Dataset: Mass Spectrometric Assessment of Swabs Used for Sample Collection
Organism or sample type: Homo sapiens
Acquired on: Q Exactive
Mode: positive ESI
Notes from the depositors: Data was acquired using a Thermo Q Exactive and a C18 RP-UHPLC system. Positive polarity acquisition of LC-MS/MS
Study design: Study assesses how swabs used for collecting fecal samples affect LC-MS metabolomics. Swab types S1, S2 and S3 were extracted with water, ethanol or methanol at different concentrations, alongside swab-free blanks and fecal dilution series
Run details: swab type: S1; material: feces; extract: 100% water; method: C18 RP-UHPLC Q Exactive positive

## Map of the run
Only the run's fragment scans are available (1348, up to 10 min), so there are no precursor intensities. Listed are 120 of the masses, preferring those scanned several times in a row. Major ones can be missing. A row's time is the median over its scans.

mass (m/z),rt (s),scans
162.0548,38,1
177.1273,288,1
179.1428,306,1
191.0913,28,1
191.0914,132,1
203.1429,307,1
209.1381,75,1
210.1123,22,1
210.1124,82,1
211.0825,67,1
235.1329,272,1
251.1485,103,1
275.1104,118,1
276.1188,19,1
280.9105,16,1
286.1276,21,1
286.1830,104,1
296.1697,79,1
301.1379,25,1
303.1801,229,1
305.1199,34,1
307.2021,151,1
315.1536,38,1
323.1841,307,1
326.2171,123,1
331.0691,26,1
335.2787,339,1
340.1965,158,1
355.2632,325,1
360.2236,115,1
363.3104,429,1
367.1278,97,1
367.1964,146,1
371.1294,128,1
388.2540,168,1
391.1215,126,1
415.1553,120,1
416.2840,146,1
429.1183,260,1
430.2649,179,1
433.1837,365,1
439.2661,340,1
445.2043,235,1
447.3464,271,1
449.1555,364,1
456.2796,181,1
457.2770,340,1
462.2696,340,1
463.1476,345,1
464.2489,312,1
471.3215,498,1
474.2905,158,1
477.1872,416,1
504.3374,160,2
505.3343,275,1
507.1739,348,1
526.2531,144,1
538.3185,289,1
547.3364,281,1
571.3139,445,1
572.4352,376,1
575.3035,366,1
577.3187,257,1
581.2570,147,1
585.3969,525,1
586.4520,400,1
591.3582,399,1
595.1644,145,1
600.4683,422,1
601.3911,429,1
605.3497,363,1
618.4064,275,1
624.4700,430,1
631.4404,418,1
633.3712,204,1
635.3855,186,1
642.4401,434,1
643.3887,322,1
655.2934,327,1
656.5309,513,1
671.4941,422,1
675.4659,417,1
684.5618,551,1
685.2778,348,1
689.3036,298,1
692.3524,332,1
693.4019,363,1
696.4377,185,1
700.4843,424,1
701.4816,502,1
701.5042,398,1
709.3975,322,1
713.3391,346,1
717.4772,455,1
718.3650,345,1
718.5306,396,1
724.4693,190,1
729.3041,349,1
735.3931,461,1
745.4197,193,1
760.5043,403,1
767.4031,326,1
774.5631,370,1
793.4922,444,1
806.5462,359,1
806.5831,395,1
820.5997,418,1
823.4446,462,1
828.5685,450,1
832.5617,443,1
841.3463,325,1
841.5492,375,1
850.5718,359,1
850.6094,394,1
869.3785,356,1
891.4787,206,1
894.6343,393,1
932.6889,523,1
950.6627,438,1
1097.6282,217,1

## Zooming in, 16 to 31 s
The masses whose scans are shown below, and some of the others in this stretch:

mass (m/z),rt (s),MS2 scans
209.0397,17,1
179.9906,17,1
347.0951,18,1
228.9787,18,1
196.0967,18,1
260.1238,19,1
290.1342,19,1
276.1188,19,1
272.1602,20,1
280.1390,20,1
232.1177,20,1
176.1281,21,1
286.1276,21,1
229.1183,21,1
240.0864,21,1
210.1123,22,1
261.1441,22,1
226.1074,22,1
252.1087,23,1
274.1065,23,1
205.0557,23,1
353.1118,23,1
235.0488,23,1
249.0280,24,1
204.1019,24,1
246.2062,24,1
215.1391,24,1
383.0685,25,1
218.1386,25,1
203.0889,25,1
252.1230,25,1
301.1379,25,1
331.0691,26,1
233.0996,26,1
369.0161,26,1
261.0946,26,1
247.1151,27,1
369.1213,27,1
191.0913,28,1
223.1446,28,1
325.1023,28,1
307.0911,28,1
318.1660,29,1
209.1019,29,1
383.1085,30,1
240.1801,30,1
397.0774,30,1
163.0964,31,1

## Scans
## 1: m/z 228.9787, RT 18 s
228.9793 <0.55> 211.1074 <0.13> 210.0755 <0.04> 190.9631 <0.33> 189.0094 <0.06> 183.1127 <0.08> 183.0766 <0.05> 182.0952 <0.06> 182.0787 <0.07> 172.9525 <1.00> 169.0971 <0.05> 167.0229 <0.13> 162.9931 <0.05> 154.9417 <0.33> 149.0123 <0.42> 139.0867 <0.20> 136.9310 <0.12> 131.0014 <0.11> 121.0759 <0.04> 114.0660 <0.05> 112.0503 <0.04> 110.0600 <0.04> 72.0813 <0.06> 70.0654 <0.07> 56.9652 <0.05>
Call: Mass differences fit HPO3 to 149.0123, H3PO4 to 131.0014.

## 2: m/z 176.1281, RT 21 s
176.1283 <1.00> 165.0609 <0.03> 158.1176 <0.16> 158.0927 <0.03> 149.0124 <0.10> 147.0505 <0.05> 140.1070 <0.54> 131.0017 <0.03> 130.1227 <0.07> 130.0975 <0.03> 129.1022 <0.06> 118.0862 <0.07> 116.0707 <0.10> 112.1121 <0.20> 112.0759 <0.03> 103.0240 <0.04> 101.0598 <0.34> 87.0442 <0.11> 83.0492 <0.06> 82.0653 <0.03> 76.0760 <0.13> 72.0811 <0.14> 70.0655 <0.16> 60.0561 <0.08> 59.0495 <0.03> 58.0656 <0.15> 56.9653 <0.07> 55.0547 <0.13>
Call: Tentatively 5-(2-hydroxypropylamino)pentanoic acid, CC(O)CNCCCCC(=O)O (C8H17NO3, [M+H]+). Estimated probability 0.60.
Chance of each structure for C8H17NO3 [M+H]+:
  5-(2-hydroxypropylamino)pentanoic acid, CC(O)CNCCCCC(=O)O 0.60
  5-(3-hydroxypropylamino)pentanoic acid, O=C(O)CCCCNCCCO 0.09
  not listed 0.31
Peak formulas, by exact mass:
  176.1283 = C8H18NO3+ (precursor)
  158.1176 = C8H16NO2+
  140.1070 = C8H14NO+
  130.1227 = C7H16NO+
  118.0862 = C5H12NO2+
  116.0707 = C5H10NO2+
  112.1121 = C7H14N+
  112.0759 = C6H10NO+
  101.0598 = C5H9O2+
  87.0442 = C4H7O2+
  83.0492 = C5H7O+
  82.0653 = C5H8N+
  76.0760 = C3H10NO+
  72.0811 = C4H10N+
  70.0655 = C4H8N+
  59.0495 = C3H7O+
  58.0656 = C3H8N+
  55.0547 = C4H7+

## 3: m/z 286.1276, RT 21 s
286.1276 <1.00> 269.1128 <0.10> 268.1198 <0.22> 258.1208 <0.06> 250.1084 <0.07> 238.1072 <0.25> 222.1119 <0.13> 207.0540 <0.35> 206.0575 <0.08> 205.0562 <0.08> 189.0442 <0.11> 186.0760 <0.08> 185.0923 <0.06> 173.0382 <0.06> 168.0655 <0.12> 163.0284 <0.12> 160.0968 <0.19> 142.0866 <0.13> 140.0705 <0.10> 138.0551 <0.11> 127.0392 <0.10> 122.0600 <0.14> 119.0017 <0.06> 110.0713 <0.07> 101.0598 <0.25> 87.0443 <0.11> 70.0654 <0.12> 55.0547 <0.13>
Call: Tentative composition C13H20NO6+. A better scan would help confirm this. Estimated probability 0.76.
Peak formulas, by exact mass:
  286.1276 = C13H20NO6+ (precursor)
  250.1084 = C13H16NO4+
  238.1072 = C12H16NO4+
  222.1119 = C12H16NO3+
  206.0575 = C11H10O4+•
  186.0760 = C8H12NO4+
  168.0655 = C8H10NO3+
  160.0968 = C7H14NO3+
  142.0866 = C7H12NO2+
  140.0705 = C7H10NO2+
  138.0551 = C7H8NO2+
  127.0392 = C6H7O3+
  122.0600 = C7H8NO+
  101.0598 = C5H9O2+
  87.0443 = C4H7O2+
  70.0654 = C4H8N+
  55.0547 = C4H7+

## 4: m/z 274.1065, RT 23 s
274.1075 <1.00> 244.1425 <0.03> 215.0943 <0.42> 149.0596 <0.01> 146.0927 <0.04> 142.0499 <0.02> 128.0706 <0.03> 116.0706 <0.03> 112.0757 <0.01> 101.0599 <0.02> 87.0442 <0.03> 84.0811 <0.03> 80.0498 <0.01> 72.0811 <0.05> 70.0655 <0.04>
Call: Candidate ion formulas, none certain: C15H16NO4+ 0.34. By mass alone: 146.0927 C5H12N3O2+, 142.0499 C6H8NO3+, 128.0706 C6H10NO2+, 116.0706 C5H10NO2+, 87.0442 C4H7O2+, 84.0811 C5H10N+, 72.0811 C4H10N+, 70.0655 C4H8N+.

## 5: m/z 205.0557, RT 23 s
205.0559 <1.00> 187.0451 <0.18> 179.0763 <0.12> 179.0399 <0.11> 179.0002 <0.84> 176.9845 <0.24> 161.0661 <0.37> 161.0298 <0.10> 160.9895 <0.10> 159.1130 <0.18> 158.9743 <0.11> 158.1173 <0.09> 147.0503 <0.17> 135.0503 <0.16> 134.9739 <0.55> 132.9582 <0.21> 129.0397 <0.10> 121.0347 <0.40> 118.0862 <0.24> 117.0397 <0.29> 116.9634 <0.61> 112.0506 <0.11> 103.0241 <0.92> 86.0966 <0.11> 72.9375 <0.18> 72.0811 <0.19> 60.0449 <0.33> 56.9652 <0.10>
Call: Mass differences fit H2O to 187.0451, CO2 to 161.0661.

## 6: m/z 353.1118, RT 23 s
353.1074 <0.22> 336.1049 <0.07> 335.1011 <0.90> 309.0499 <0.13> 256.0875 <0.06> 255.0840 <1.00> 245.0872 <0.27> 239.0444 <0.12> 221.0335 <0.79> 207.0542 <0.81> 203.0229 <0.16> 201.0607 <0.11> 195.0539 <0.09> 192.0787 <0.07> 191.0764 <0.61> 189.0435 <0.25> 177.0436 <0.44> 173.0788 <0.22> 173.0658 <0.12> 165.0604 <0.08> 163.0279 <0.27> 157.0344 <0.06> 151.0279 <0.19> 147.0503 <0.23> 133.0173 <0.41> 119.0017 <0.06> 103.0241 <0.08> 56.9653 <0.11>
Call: Mass differences fit H2O to 335.1011, C6H10O4 to 207.0542.

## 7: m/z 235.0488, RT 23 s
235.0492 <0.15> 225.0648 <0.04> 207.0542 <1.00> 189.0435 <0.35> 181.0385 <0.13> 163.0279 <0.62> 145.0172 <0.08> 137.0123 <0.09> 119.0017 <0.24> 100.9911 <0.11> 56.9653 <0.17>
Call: Likely metal adduct ion. Estimated probability 0.90.

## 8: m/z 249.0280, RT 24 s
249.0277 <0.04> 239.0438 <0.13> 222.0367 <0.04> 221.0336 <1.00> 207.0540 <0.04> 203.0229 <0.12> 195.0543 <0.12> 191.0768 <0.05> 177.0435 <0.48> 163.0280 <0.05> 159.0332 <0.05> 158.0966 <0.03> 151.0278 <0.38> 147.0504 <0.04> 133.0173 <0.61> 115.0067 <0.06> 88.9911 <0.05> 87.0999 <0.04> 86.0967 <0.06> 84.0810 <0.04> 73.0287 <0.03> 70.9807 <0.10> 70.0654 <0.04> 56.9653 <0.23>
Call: Likely calcium adduct ion: CaC7H13O7+. Estimated probability 0.90.

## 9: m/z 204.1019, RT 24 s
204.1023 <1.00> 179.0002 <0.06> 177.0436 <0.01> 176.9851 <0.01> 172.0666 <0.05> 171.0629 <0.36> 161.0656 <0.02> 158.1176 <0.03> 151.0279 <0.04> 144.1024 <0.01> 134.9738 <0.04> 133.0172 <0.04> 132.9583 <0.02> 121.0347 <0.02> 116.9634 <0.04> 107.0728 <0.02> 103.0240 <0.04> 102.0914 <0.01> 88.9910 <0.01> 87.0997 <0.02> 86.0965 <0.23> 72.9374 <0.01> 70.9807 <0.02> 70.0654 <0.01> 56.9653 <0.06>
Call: Tentative composition C12H14NO2+. This ion alone may not settle the call.

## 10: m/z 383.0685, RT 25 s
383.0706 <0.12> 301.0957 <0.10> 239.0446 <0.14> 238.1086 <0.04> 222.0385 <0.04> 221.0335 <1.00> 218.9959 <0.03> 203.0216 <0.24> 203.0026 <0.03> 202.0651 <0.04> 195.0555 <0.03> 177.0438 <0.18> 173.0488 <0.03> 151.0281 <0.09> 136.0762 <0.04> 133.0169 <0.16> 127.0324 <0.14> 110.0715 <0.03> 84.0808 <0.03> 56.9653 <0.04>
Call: Unassigned.

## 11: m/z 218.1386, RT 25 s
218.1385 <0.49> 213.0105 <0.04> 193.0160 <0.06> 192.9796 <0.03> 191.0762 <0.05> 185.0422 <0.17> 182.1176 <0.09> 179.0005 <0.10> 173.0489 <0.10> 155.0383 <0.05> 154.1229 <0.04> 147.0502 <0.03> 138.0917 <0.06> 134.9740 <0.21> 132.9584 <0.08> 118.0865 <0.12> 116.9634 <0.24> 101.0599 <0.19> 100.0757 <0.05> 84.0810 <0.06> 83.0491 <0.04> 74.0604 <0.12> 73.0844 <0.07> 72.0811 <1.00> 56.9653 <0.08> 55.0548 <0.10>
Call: The ion is C10H20NO4+. Estimated probability 0.98. Class: Carboxylic acids and derivatives. A better scan would help confirm this.
Peak formulas, by exact mass:
  218.1385 = C10H20NO4+ (precursor)
  182.1176 = C10H16NO2+
  154.1229 = C9H16NO+
  138.0917 = C8H12NO+
  118.0865 = C5H12NO2+
  101.0599 = C5H9O2+
  100.0757 = C5H10NO+
  84.0810 = C5H10N+
  74.0604 = C3H8NO+
  72.0811 = C4H10N+
  55.0548 = C4H7+

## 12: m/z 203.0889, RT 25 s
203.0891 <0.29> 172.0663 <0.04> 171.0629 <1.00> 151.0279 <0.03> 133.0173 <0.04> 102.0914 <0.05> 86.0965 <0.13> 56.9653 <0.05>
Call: Mass differences fit CH4O to 171.0629.

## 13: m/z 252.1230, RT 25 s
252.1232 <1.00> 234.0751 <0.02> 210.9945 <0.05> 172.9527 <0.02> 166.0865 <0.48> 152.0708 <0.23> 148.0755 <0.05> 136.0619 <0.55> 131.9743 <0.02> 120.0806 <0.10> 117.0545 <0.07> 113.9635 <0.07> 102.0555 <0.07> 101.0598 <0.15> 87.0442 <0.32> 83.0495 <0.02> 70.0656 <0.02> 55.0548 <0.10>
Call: The ion is C13H18NO4+. Estimated probability 0.98.
Peak formulas, by exact mass:
  252.1232 = C13H18NO4+ (precursor)
  166.0865 = C9H12NO2+
  152.0708 = C8H10NO2+
  148.0755 = C9H10NO+
  120.0806 = C8H10N+
  117.0545 = C5H9O3+
  102.0555 = C4H8NO2+
  101.0598 = C5H9O2+
  87.0442 = C4H7O2+
  55.0548 = C4H7+

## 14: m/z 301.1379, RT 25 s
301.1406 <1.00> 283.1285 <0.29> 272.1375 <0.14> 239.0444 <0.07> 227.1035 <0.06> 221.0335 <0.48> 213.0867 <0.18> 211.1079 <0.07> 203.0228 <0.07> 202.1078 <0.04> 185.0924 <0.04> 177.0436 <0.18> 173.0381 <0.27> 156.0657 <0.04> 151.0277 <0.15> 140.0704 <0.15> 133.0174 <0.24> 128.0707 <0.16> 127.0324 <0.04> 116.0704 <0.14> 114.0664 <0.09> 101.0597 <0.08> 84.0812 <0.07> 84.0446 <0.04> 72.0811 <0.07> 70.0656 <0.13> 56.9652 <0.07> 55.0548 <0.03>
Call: Mass differences fit H2O to 283.1285. By mass alone: 156.0657 C7H10NO3+, 140.0704 C7H10NO2+, 128.0707 C6H10NO2+, 116.0704 C5H10NO2+, 114.0664 C4H8N3O+, 101.0597 C5H9O2+, 84.0812 C5H10N+, 84.0446 C4H6NO+, 72.0811 C4H10N+, 70.0656 C4H8N+, 55.0548 C4H7+. Possible markers: 70.0656 (proline immonium).

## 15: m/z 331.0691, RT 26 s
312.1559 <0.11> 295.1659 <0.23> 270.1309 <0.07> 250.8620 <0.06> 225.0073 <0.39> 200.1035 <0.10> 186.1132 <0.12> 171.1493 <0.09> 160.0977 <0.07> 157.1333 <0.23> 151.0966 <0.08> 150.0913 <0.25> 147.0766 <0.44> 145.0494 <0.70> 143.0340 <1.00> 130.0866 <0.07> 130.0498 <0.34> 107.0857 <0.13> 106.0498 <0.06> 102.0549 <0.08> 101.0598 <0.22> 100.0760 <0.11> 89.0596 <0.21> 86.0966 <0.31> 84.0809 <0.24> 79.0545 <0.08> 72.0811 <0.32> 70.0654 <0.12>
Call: Candidate ion formulas, none certain: C12H16N2O7P+ 0.31; C13H16ClN2O6+ 0.08. By mass alone: 150.0913 C9H12NO+, 147.0766 C5H11N2O3+, 145.0494 C6H9O4+, 143.0340 C6H7O4+, 130.0866 C6H12NO2+, 130.0498 C5H8NO3+, 107.0857 C8H11+, 106.0498 C3H8NO3+, 102.0549 C4H8NO2+, 101.0598 C5H9O2+, 100.0760 C5H10NO+, 89.0596 C4H9O2+, 86.0966 C5H12N+, 84.0809 C5H10N+, 79.0545 C6H7+, 72.0811 C4H10N+, 70.0654 C4H8N+. Possible markers: 89.0596 (polyethylene glycol unit), 86.0966 (leucine or isoleucine immonium), 84.0809 (lysine or pipecolate immonium).

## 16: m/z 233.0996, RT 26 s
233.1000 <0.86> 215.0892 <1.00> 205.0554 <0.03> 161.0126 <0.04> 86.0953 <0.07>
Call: Tentative composition C8H18NaO6+. A better scan would help confirm this. Estimated probability 0.76.
Peak formulas, by exact mass:
  233.1000 = C8H18NaO6+ (precursor)
  215.0892 = C8H16NaO5+

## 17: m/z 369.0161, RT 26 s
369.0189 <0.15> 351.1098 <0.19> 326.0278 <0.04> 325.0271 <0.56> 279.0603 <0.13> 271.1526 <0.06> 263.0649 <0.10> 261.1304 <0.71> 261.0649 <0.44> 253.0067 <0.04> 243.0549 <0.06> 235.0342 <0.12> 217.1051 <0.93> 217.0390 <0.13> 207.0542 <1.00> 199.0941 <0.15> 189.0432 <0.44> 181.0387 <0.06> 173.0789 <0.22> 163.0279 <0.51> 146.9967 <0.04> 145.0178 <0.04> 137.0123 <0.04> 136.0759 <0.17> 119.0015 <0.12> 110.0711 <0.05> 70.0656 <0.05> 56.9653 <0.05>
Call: Mass differences fit CO2 to 325.0271. By mass alone: 136.0759 C8H10NO+, 110.0711 C5H8N3+. Possible markers: 136.0759 (tyrosine immonium).

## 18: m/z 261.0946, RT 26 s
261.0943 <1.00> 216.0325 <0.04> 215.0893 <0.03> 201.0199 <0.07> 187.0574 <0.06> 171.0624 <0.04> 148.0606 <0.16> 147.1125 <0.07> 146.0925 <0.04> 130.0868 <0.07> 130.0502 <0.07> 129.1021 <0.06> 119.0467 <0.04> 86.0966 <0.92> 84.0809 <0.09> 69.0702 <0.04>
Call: By mass alone: 130.0868 C6H12NO2+, 130.0502 C5H8NO3+, 129.1021 C6H13N2O+, 86.0966 C5H12N+, 84.0809 C5H10N+. Possible markers: 86.0966 (leucine or isoleucine immonium).

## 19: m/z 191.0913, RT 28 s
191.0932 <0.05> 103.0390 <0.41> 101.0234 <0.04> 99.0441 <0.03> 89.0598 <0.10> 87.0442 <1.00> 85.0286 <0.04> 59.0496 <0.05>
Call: The ion is C8H15O5+. Estimated probability 0.99.
Chance of each structure for C8H14O5 [M+H]+:
  2-(1,3-dioxolan-2-ylmethoxymethyl)-1,3-dioxolane, C1COC(COCC2OCCO2)O1 0.19
  2-[2-[2-(2-hydroxyethoxy)ethenoxy]ethenoxy]ethanol, OCCOC=COC=COCCO 0.04
  not listed 0.77
Peak formulas, by exact mass:
  191.0932 = C8H15O5+ (precursor)
  103.0390 = C4H7O3+
  89.0598 = C4H9O2+
  87.0442 = C4H7O2+
  85.0286 = C4H5O2+
  59.0496 = C3H7O+

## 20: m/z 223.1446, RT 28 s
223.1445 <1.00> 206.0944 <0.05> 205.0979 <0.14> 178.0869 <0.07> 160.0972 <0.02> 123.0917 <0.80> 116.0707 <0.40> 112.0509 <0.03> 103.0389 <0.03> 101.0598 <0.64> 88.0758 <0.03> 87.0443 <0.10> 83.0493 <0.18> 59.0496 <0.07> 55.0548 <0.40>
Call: The ion is C12H19N2O2+. Estimated probability 0.96.
Peak formulas, by exact mass:
  223.1445 = C12H19N2O2+ (precursor)
  178.0869 = C10H12NO2+
  123.0917 = C7H11N2+
  116.0707 = C5H10NO2+
  101.0598 = C5H9O2+
  87.0443 = C4H7O2+
  83.0493 = C5H7O+
  59.0496 = C3H7O+
  55.0548 = C4H7+

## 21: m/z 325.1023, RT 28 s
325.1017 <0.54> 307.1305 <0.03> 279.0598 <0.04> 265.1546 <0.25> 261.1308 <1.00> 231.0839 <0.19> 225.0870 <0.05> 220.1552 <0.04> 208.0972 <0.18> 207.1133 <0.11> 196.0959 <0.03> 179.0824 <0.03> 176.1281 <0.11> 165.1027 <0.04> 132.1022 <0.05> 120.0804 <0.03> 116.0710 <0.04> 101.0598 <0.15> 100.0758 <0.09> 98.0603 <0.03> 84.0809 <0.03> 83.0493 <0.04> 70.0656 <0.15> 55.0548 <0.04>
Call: By mass alone: 132.1022 C6H14NO2+, 101.0598 C5H9O2+, 100.0758 C5H10NO+, 70.0656 C4H8N+. Possible markers: 70.0656 (proline immonium).

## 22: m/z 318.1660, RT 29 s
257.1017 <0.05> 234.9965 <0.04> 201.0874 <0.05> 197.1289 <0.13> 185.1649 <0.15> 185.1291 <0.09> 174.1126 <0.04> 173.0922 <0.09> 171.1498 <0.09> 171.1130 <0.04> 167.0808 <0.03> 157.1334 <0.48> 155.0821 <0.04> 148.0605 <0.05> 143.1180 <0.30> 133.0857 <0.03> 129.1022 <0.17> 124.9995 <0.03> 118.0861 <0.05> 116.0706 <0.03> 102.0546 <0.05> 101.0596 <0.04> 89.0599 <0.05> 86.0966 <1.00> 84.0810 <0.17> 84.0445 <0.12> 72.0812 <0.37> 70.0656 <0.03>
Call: C13H24N3O6+; most likely C13H23N3O6 as [M+H]+. No structure assigned. Estimated probability 0.95.
Peak formulas, by exact mass:
  257.1017 = C12H17O6+
  201.0874 = C8H13N2O4+
  197.1289 = C10H17N2O2+
  185.1649 = C10H21N2O+
  185.1291 = C9H17N2O2+
  174.1126 = C8H16NO3+
  173.0922 = C7H13N2O3+
  171.1498 = C9H19N2O+
  157.1334 = C8H17N2O+
  148.0605 = C5H10NO4+
  143.1180 = C7H15N2O+
  129.1022 = C6H13N2O+
  118.0861 = C5H12NO2+
  102.0546 = C4H8NO2+
  89.0599 = C4H9O2+
  86.0966 = C5H12N+
  84.0810 = C5H10N+
  84.0445 = C4H6NO+
  72.0812 = C4H10N+

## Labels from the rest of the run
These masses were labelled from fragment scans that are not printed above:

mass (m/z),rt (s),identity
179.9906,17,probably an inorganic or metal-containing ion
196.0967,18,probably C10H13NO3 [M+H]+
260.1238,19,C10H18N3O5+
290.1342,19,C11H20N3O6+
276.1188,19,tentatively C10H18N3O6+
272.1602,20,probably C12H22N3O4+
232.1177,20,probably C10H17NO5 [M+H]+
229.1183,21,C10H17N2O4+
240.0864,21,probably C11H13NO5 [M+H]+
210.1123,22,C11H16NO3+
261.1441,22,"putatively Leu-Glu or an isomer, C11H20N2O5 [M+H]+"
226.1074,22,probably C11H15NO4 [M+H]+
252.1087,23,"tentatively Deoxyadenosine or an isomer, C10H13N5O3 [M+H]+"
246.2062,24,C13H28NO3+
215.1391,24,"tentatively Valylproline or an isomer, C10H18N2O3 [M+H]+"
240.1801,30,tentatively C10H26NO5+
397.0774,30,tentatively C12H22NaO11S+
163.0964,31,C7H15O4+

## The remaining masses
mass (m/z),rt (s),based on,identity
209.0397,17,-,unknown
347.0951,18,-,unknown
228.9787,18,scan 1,unknown
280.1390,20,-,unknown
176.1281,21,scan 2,"tentatively 5-(2-hydroxypropylamino)pentanoic acid, C8H17NO3 [M+H]+"
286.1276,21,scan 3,tentatively C13H20NO6+
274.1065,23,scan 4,unknown
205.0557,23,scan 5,unknown
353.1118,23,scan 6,unknown
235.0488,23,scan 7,probably a metal adduct ion
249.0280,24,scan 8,probably a calcium adduct ion
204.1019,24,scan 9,tentatively C12H14NO2+
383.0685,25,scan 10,unknown
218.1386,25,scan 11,probably C10H20NO4+
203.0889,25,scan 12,unknown
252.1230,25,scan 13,C13H18NO4+
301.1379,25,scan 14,unknown
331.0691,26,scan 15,unknown
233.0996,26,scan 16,tentatively C8H18NaO6+
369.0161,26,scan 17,unknown
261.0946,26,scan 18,unknown
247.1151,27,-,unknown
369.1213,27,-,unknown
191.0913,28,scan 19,C8H15O5+
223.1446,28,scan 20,C12H19N2O2+
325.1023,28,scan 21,unknown
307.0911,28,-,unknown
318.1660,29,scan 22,probably C13H23N3O6 [M+H]+
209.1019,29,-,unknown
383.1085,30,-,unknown